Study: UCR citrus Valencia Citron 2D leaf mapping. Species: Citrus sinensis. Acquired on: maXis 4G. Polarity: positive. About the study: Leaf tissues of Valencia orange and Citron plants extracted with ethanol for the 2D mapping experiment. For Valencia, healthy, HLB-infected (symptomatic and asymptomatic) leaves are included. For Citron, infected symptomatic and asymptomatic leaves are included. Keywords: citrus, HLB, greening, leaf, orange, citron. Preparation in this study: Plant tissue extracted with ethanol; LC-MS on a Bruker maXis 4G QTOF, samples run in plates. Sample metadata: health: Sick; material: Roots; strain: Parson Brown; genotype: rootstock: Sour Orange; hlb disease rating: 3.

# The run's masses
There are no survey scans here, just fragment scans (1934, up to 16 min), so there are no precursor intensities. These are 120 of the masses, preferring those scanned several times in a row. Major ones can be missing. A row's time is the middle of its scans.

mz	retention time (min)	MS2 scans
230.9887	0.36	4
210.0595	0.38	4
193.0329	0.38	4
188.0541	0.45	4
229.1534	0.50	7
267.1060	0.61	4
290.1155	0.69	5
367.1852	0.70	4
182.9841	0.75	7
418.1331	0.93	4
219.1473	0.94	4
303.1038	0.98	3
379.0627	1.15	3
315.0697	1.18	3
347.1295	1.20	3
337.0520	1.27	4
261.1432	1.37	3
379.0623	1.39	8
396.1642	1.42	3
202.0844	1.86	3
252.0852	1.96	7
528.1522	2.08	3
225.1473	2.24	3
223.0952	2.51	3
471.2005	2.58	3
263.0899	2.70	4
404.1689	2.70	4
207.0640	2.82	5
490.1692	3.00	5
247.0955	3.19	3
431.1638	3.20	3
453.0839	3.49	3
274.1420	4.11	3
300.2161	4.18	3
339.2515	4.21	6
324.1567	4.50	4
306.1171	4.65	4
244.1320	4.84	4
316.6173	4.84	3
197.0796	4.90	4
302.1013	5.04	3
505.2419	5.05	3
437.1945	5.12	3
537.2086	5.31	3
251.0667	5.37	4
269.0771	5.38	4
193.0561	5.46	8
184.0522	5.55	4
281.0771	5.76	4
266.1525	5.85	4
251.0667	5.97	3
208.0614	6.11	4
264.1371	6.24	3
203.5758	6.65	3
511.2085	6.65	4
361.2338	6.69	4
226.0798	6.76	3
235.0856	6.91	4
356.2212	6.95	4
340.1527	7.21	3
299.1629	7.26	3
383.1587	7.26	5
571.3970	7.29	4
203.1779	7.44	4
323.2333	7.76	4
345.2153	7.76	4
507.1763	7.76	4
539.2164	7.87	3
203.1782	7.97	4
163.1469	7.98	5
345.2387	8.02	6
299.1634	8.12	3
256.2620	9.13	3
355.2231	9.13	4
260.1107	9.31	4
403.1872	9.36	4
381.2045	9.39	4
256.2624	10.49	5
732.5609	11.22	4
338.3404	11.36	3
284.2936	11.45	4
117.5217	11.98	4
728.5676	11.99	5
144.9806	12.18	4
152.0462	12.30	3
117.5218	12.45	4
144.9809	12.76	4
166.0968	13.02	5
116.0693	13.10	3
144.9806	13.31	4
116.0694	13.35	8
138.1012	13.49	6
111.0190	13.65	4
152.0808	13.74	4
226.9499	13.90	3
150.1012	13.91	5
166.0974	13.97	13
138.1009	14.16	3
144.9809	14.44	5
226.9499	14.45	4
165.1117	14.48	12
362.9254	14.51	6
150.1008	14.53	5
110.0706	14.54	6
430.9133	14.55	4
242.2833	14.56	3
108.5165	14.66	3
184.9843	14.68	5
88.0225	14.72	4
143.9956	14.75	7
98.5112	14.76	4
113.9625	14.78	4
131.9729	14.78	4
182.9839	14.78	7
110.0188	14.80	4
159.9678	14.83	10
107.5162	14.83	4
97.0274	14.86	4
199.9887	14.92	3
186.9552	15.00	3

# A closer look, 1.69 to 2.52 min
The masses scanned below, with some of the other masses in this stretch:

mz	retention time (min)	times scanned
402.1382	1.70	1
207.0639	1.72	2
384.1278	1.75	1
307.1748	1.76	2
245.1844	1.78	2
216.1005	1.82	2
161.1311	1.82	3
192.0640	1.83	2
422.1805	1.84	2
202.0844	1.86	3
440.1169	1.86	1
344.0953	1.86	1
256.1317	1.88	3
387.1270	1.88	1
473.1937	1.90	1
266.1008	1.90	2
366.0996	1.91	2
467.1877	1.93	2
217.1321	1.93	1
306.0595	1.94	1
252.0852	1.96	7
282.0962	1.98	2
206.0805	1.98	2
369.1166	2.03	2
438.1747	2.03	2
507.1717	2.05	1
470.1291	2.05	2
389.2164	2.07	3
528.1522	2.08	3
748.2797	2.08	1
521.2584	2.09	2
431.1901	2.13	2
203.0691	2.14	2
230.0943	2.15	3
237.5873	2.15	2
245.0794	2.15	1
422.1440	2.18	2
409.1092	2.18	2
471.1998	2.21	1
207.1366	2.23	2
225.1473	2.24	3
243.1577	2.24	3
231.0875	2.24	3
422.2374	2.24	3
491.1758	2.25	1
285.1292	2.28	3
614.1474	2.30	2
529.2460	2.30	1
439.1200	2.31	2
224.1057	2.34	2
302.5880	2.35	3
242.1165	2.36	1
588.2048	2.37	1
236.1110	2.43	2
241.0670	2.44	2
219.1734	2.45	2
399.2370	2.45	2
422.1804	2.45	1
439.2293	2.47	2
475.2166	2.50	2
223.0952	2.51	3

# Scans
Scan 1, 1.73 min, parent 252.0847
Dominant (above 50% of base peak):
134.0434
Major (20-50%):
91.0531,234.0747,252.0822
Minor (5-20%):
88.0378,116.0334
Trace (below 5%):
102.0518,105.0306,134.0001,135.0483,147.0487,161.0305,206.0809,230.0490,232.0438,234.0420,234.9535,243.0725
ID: [M+H]+ of C12H13NO5. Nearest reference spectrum Phenylacetylaspartic acid, O=C(O)CC(NC(=O)Cc1ccccc1)C(=O)O; the fit is partial, so an isomer is as likely.
Assigned peaks: m/z 88.0378 C3H6NO2+; m/z 91.0531 C7H7+; m/z 116.0334 C4H6NO3+; m/z 134.0434 C4H8NO4+; m/z 206.0809 C11H12NO3+ (loss of CH2O2); m/z 234.0747 C12H12NO4+ (loss of H2O); m/z 252.0822 precursor

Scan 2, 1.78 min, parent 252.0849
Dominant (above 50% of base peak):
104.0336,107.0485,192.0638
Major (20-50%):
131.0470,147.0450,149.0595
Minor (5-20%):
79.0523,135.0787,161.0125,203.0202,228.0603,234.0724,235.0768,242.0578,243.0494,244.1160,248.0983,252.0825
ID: C12H14NO5+; most likely C12H13NO5 as [M+H]+. No structure assigned. Estimated probability 0.95.
Chance of each structure for C12H13NO5 [M+H]+: O=C(O)CC(=O)NC(CC(=O)O)c1ccccc1 (in silico) (21%); none of these (79%)
Assigned peaks: m/z 104.0336 C3H6NO3+; m/z 107.0485 C7H7O+; m/z 135.0787 C9H11O+; m/z 149.0595 C9H9O2+; m/z 192.0638 C10H10NO3+ (loss of C2H4O2); m/z 252.0825 precursor

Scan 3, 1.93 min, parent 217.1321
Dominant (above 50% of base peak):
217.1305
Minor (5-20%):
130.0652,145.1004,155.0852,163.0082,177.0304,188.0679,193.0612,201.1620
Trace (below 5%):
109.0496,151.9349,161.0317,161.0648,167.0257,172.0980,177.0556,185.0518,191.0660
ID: Best ion formula, uncertain: C13H17N2O+.

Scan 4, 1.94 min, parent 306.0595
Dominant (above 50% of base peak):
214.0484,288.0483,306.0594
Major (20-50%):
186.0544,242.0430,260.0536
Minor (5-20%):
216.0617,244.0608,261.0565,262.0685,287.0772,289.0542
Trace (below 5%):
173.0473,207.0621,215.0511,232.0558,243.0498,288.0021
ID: C14H12NO7+; most likely C14H11NO7 as [M+H]+. No structure assigned. Estimated probability 0.86.
Chance of each structure for C14H11NO7 [M+H]+: 2-[(8-methoxy-2-oxochromen-3-yl)amino]but-2-enedioic acid, COc1cccc2cc(NC(=CC(=O)O)C(=O)O)c(=O)oc12 (8%); 2-[(6-methoxy-2-oxochromen-3-yl)amino]but-2-enedioic acid, COc1ccc2oc(=O)c(NC(=CC(=O)O)C(=O)O)cc2c1 (3%); none of these (89%)
Assigned peaks: m/z 186.0544 C11H8NO2+; m/z 214.0484 C12H8NO3+ (loss of C2H4O4); m/z 242.0430 C13H8NO4+ (loss of CH2O2 + H2O); m/z 260.0536 C13H10NO5+ (loss of CH2O2); m/z 262.0685 C13H12NO5+ (loss of CO2); m/z 288.0483 C14H10NO6+ (loss of H2O); m/z 306.0594 precursor

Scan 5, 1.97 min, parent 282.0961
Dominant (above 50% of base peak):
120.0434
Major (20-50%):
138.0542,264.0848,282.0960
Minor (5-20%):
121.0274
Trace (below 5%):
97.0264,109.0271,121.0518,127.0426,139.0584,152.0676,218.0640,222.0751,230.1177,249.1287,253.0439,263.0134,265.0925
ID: Composition C13H16NO6+; not identified further. Estimated probability 1.00.
Assigned peaks: m/z 120.0434 C7H6NO+; m/z 121.0274 C7H5O2+; m/z 138.0542 C7H8NO2+; m/z 264.0848 C13H14NO5+ (loss of H2O); m/z 282.0960 precursor

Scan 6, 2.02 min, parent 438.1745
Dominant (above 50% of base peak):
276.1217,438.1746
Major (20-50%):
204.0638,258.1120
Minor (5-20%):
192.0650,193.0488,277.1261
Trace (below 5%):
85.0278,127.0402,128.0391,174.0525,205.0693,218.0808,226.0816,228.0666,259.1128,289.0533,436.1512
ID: C21H28NO9+; most likely C21H27NO9 as [M+H]+. No structure assigned. Estimated probability 0.94.
Assigned peaks: m/z 192.0650 C10H10NO3+; m/z 193.0488 C10H9O4+; m/z 204.0638 C11H10NO3+; m/z 258.1120 C15H16NO3+; m/z 276.1217 C15H18NO4+; m/z 438.1746 precursor

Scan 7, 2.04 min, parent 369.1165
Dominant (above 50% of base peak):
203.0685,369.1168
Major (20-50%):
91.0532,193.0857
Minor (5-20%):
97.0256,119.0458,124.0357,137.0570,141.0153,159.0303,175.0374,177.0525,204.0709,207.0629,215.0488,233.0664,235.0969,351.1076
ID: Composition C17H21O9+; not identified further. Estimated probability 0.95.
Assigned peaks: m/z 91.0532 C7H7+; m/z 175.0374 C10H7O3+; m/z 177.0525 C10H9O3+; m/z 193.0857 C11H13O3+; m/z 203.0685 C12H11O3+; m/z 207.0629 C11H11O4+; m/z 351.1076 C17H19O8+ (loss of H2O); m/z 369.1168 precursor

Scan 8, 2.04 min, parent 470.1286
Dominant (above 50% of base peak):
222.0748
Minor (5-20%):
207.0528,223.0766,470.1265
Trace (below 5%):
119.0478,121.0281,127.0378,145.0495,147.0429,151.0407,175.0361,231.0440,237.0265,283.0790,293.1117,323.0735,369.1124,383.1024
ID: Best ion formula, uncertain: C20H24NO12+. Estimated probability 0.79.
Assigned peaks: m/z 207.0528 C10H9NO4+•; m/z 222.0748 C11H12NO4+; m/z 470.1265 precursor

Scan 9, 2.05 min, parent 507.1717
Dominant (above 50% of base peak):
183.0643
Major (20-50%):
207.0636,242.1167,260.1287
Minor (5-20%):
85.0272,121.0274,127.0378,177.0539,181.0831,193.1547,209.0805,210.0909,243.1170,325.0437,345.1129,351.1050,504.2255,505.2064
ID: C21H31O14+; most likely C21H30O14 as [M+H]+. No structure assigned. A better scan would help confirm this. Estimated probability 0.79.
Assigned peaks: m/z 85.0272 C4H5O2+; m/z 121.0274 C7H5O2+; m/z 127.0378 C6H7O3+; m/z 177.0539 C10H9O3+; m/z 183.0643 C9H11O4+; m/z 207.0636 C11H11O4+; m/z 209.0805 C11H13O4+; m/z 243.1170 C19H15+

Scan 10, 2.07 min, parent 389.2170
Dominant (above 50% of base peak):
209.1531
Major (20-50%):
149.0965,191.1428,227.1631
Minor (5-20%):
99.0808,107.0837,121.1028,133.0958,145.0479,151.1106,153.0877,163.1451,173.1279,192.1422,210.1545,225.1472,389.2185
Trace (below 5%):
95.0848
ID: C19H33O8+; most likely C19H32O8 as [M+H]+. No structure assigned. Estimated probability 0.95.
Assigned peaks: m/z 95.0848 C7H11+; m/z 99.0808 C6H11O+; m/z 107.0837 C8H11+; m/z 145.0479 C6H9O4+; m/z 151.1106 C10H15O+; m/z 191.1428 C13H19O+; m/z 209.1531 C13H21O2+; m/z 225.1472 C13H21O3+; m/z 227.1631 C13H23O3+; m/z 389.2185 precursor

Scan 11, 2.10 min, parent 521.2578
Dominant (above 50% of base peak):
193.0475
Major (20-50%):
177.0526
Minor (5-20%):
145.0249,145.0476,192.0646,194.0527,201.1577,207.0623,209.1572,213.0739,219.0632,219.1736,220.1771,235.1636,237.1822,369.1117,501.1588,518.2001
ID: C24H41O12+; most likely C24H40O12 as [M+H]+. No structure assigned. A better scan would help confirm this. Estimated probability 0.75.
Chance of each structure for C24H40O12 [M+H]+: CC1=CC(=O)CC(C)(C)C1(O)CCC(C)OC1OC(COC2OC(CO)C(O)C2O)C(O)C(O)C1O (31%); CC(C=CC1(O)C(C)CC(=O)CC1(C)C)OC1OC(COC2OCC(O)C(O)C2O)C(O)C(O)C1O (6%); 7,8-Dihydrovomifoliol 9-[apiosyl-(1->6)-glucoside], CC1=CC(=O)CC(C)(C)C1(O)CCC(C)OC1OC(COC2OCC(O)(CO)C2O)C(O)C(O)C1O (3%); none of these (60%)
Assigned peaks: m/z 145.0476 C6H9O4+; m/z 177.0526 C10H9O3+; m/z 193.0475 C10H9O4+; m/z 207.0623 C11H11O4+; m/z 213.0739 C10H13O5+; m/z 219.0632 C12H11O4+; m/z 219.1736 C15H23O+; m/z 237.1822 C15H25O2+

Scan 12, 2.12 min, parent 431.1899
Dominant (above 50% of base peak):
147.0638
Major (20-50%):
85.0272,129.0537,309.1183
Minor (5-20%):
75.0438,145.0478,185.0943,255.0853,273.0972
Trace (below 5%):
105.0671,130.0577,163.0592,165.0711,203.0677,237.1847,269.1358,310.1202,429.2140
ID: [M+H]+ of C20H30O10; probably 2-Phenylethyl D-rutinoside, CC1OC(OCC2OC(OCCc3ccccc3)C(O)C(O)C2O)C(O)C(O)C1O or a near isomer. Estimated probability 0.71.
Chance of each structure for C20H30O10 [M+H]+: 2-Phenylethyl D-rutinoside, CC1OC(OCC2OC(OCCc3ccccc3)C(O)C(O)C2O)C(O)C(O)C1O (18%); none of these (82%)
Assigned peaks: m/z 75.0438 C3H7O2+; m/z 85.0272 C4H5O2+; m/z 129.0537 C6H9O3+; m/z 145.0478 C6H9O4+; m/z 147.0638 C6H11O4+; m/z 185.0943 C13H13O+; m/z 203.0677 C12H11O3+; m/z 255.0853 C12H15O6+; m/z 273.0972 C12H17O7+; m/z 309.1183 C12H21O9+

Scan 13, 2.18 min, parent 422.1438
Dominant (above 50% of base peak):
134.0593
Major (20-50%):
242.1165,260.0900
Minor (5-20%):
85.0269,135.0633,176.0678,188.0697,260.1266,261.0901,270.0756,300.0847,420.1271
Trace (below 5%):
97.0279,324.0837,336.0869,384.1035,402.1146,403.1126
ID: Ranked ion formulas (unconfirmed): C20H24NO9+, score 0.47. Losses from the precursor: C6H10O5 to 260.0900.

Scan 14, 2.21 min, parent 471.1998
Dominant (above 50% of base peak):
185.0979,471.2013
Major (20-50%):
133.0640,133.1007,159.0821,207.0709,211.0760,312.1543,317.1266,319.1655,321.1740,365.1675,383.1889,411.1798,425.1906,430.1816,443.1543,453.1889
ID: C26H31O8+; most likely C26H30O8 as [M+H]+. No structure assigned.

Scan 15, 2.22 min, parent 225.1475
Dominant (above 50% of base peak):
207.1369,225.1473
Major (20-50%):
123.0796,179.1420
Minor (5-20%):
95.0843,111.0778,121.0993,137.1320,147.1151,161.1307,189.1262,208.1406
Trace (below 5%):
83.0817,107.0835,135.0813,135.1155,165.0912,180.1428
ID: Composition C13H21O3+; not identified further. Estimated probability 1.00.
Assigned peaks: m/z 95.0843 C7H11+; m/z 107.0835 C8H11+; m/z 121.0993 C9H13+; m/z 123.0796 C8H11O+; m/z 135.1155 C10H15+ (loss of C3H6O3); m/z 137.1320 C10H17+ (loss of C3H4O3); m/z 147.1151 C11H15+ (loss of C2H6O3); m/z 161.1307 C12H17+ (loss of CH2O2 + H2O); m/z 179.1420 C12H19O+ (loss of CH2O2); m/z 189.1262 C13H17O+ (loss of 2 H2O); m/z 207.1369 C13H19O2+ (loss of H2O); m/z 225.1473 precursor

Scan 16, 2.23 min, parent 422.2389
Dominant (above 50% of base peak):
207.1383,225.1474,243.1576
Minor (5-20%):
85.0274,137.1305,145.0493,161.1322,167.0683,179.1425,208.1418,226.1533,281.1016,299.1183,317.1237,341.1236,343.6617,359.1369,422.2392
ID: C19H36NO9+; most likely C19H32O9 as [M+NH4]+. No structure assigned. Estimated probability 0.94.
Assigned peaks: m/z 85.0274 C4H5O2+; m/z 137.1305 C10H17+; m/z 145.0493 C6H9O4+; m/z 161.1322 C12H17+; m/z 167.0683 C9H11O3+; m/z 179.1425 C12H19O+; m/z 225.1474 C13H21O3+; m/z 243.1576 C13H23O4+; m/z 422.2392 precursor

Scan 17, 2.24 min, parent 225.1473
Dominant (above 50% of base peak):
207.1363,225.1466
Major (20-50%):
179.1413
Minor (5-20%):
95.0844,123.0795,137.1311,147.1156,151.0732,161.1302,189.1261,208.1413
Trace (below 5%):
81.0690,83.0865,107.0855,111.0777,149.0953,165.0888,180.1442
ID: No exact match. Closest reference: Loliolide, CC1(C)CC(O)CC2(C)OC(=O)C=C12 ([M+H]+ 197.1172), shifted by +28.0313 (+C2H4). Formula C13H20O3, [M+H]+. Treat the relationship as a lead only.
Assigned peaks: m/z 81.0690 C6H9+; m/z 95.0844 C7H11+; m/z 107.0855 C8H11+; m/z 123.0795 C8H11O+; m/z 137.1311 C10H17+ (loss of C3H4O3); m/z 147.1156 C11H15+ (loss of C2H6O3); m/z 149.0953 C10H13O+ (loss of C3H8O2); m/z 151.0732 C9H11O2+ (loss of C4H10O); m/z 161.1302 C12H17+ (loss of CH2O2 + H2O); m/z 165.0888 C10H13O2+ (loss of C3H8O); m/z 179.1413 C12H19O+ (loss of CH2O2); m/z 189.1261 C13H17O+ (loss of 2 H2O); m/z 207.1363 C13H19O2+ (loss of H2O); m/z 225.1466 precursor

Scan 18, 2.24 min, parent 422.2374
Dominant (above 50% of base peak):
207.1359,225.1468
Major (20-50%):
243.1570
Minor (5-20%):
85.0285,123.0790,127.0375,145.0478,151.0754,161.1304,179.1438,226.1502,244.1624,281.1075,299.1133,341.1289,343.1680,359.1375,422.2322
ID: C19H36NO9+; most likely C19H32O9 as [M+NH4]+. No structure assigned. Estimated probability 0.94.
Assigned peaks: m/z 85.0285 C4H5O2+; m/z 123.0790 C8H11O+; m/z 127.0375 C6H7O3+; m/z 145.0478 C6H9O4+; m/z 151.0754 C9H11O2+; m/z 161.1304 C12H17+; m/z 207.1359 C13H19O2+; m/z 225.1468 C13H21O3+; m/z 243.1570 C13H23O4+; m/z 422.2322 precursor

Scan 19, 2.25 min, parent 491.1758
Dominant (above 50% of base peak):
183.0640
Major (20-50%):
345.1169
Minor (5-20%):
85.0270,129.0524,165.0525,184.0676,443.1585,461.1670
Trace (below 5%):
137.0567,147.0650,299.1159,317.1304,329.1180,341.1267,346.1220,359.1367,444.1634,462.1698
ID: C21H31O13+; most likely C21H30O13 as [M+H]+. No structure assigned. Estimated probability 0.99. Likely class: Organooxygen compounds.
Chance of each structure for C21H30O13 [M+H]+: COc1cc(O)c(C(C)=O)c(OC2OC(COC3OC(C)C(O)C(O)C3O)C(O)C(O)C2O)c1 (6%); COc1cc(OC2OC(COC3OC(C)C(O)C(O)C3O)C(O)C(O)C2O)cc(O)c1C(C)=O (5%); none of these (89%)
Assigned peaks: m/z 85.0270 C4H5O2+; m/z 147.0650 C6H11O4+; m/z 165.0525 C9H9O3+; m/z 183.0640 C9H11O4+; m/z 345.1169 C15H21O9+

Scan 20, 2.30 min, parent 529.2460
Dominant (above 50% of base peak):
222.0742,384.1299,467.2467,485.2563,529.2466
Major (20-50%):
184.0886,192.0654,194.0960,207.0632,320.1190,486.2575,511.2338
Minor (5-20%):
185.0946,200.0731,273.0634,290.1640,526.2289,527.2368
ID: Ranked ion formulas (unconfirmed): C23H37N4O10+, score 0.12. Losses from the precursor: H2O to 511.2338, CO2 to 485.2563.

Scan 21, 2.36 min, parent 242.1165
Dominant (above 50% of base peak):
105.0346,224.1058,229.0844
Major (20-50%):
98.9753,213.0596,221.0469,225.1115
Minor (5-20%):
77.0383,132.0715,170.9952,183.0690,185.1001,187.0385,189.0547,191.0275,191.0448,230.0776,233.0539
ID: C15H16NO2+; most likely C15H15NO2 as [M+H]+. No structure assigned. Much of the strong signal is not assigned to this ion.

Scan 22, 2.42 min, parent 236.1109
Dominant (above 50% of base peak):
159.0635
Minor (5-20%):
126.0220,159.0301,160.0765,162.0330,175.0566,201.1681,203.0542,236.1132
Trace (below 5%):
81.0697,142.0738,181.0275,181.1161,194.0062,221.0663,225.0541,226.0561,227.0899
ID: Likely triacetin, CC(=O)OCC(COC(C)=O)OC(C)=O (C9H14O6, [M+NH4]+). A better scan would help confirm this. Estimated probability 0.83.
Chance of each structure for C9H14O6 [M+NH4]+: triacetin, CC(=O)OCC(COC(C)=O)OC(C)=O (83%); none of these (17%)
Assigned peaks: m/z 159.0635 C7H11O4+ (loss of C2H7NO2); m/z 236.1132 precursor

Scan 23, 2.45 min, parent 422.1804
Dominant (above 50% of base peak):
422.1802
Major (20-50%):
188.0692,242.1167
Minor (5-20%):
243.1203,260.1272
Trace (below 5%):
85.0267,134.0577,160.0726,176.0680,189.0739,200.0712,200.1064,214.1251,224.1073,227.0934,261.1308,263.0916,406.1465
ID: C21H28NO8+; most likely C21H27NO8 as [M+H]+. No structure assigned. Estimated probability 0.99. Likely class: Quinolines and derivatives.
Assigned peaks: m/z 188.0692 C11H10NO2+; m/z 242.1167 C15H16NO2+; m/z 260.1272 C15H18NO3+; m/z 422.1802 precursor

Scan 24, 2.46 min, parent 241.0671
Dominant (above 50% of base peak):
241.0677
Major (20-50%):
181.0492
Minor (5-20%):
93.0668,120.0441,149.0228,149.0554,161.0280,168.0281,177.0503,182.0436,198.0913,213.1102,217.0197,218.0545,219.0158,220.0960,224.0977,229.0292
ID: Appears at about the same time as scan 22, and the two masses fit one molecule, C9H14O6, as [M+NH4]+ there and [M+Na]+ here. So this ion is probably C9H14NaO6+.

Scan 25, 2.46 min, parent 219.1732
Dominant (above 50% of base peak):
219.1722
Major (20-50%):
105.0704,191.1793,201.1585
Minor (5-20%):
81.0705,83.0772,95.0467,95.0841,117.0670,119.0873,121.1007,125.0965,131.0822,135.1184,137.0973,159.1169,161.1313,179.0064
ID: Composition C15H23O+; not identified further.

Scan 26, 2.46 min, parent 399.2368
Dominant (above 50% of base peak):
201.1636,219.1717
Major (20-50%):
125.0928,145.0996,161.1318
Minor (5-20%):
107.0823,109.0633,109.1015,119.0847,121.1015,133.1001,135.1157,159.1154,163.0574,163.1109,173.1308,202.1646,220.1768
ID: C21H35O7+; most likely C21H34O7 as [M+H]+. No structure assigned. Estimated probability 0.81.
Assigned peaks: m/z 109.0633 C7H9O+; m/z 109.1015 C8H13+; m/z 119.0847 C9H11+; m/z 121.1015 C9H13+; m/z 133.1001 C10H13+; m/z 135.1157 C10H15+; m/z 145.0996 C11H13+; m/z 159.1154 C12H15+; m/z 161.1318 C12H17+; m/z 163.1109 C11H15O+; m/z 173.1308 C13H17+; m/z 201.1636 C15H21+; m/z 219.1717 C15H23O+

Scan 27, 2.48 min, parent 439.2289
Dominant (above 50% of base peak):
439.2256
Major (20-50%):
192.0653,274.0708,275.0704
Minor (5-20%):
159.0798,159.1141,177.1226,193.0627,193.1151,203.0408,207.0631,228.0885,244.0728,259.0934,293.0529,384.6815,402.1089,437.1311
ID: Best ion formula, uncertain: C21H36NaO8+. A better scan would help confirm this.

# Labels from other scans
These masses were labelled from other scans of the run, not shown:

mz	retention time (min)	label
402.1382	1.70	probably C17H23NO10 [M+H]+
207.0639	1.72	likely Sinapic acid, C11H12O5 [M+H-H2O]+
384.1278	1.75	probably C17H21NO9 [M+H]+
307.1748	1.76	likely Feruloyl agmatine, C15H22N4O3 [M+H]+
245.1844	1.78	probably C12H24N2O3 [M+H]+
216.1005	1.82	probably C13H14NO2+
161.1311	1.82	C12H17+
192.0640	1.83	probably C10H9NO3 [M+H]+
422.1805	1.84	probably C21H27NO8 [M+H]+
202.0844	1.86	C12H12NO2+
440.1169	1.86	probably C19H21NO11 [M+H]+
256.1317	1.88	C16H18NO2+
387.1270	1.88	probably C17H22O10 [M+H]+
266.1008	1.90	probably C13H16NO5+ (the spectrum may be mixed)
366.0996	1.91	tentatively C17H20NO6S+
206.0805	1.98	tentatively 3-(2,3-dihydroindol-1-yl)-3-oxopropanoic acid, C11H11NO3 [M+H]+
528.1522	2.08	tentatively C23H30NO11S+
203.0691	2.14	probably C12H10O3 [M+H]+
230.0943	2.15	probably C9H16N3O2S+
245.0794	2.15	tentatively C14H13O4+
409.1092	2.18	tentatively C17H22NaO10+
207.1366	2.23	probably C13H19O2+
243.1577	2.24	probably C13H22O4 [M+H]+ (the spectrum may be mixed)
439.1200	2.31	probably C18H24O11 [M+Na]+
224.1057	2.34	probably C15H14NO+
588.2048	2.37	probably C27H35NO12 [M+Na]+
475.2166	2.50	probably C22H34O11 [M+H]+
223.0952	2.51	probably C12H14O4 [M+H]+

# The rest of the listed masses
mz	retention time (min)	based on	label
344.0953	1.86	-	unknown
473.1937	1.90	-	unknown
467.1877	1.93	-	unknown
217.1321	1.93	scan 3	tentatively C13H17N2O+
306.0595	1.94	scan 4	probably C14H11NO7 [M+H]+
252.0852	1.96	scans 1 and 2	tentatively Phenylacetylaspartic acid or an isomer, C12H13NO5 [M+H]+
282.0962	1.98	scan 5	C13H16NO6+
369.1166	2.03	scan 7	C17H21O9+
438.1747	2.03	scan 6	probably C21H27NO9 [M+H]+
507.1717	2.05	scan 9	probably C21H30O14 [M+H]+
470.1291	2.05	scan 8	tentatively C20H24NO12+
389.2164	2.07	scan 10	probably C19H32O8 [M+H]+
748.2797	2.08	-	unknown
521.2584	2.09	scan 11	probably C24H40O12 [M+H]+
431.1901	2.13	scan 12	likely 2-Phenylethyl D-rutinoside or an isomer, C20H30O10 [M+H]+
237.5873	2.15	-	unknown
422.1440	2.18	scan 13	unknown
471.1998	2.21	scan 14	probably C26H30O8 [M+H]+
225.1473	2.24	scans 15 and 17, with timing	probably [M+H-H2O]+ of the molecule that gives 243.1577 (C13H22O4)
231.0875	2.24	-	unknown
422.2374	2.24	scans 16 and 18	probably C19H32O9 [M+NH4]+
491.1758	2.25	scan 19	probably C21H30O13 [M+H]+
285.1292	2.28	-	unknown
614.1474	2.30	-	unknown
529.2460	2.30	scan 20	unknown
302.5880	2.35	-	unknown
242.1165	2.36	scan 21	probably C15H15NO2 [M+H]+ (the spectrum may be mixed)
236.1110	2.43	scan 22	likely triacetin, C9H14O6 [M+NH4]+
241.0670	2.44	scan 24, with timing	probably [M+Na]+ of the molecule that gives 236.1110 (likely triacetin)
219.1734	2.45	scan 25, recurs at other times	probably C15H23O+ (perhaps background, or a peak's tail)
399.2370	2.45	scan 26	probably C21H34O7 [M+H]+
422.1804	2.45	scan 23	probably C21H27NO8 [M+H]+
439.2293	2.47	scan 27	tentatively C21H36NaO8+

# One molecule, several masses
- At 2.24 min, 2 masses probably come from one molecule, C13H22O4: 243.1577 [M+H]+ and 225.1473 [M+H-H2O]+.
- At 2.43 min, 2 masses probably come from one molecule, likely triacetin (C9H14O6): 236.1110 [M+NH4]+ and 241.0670 [M+Na]+.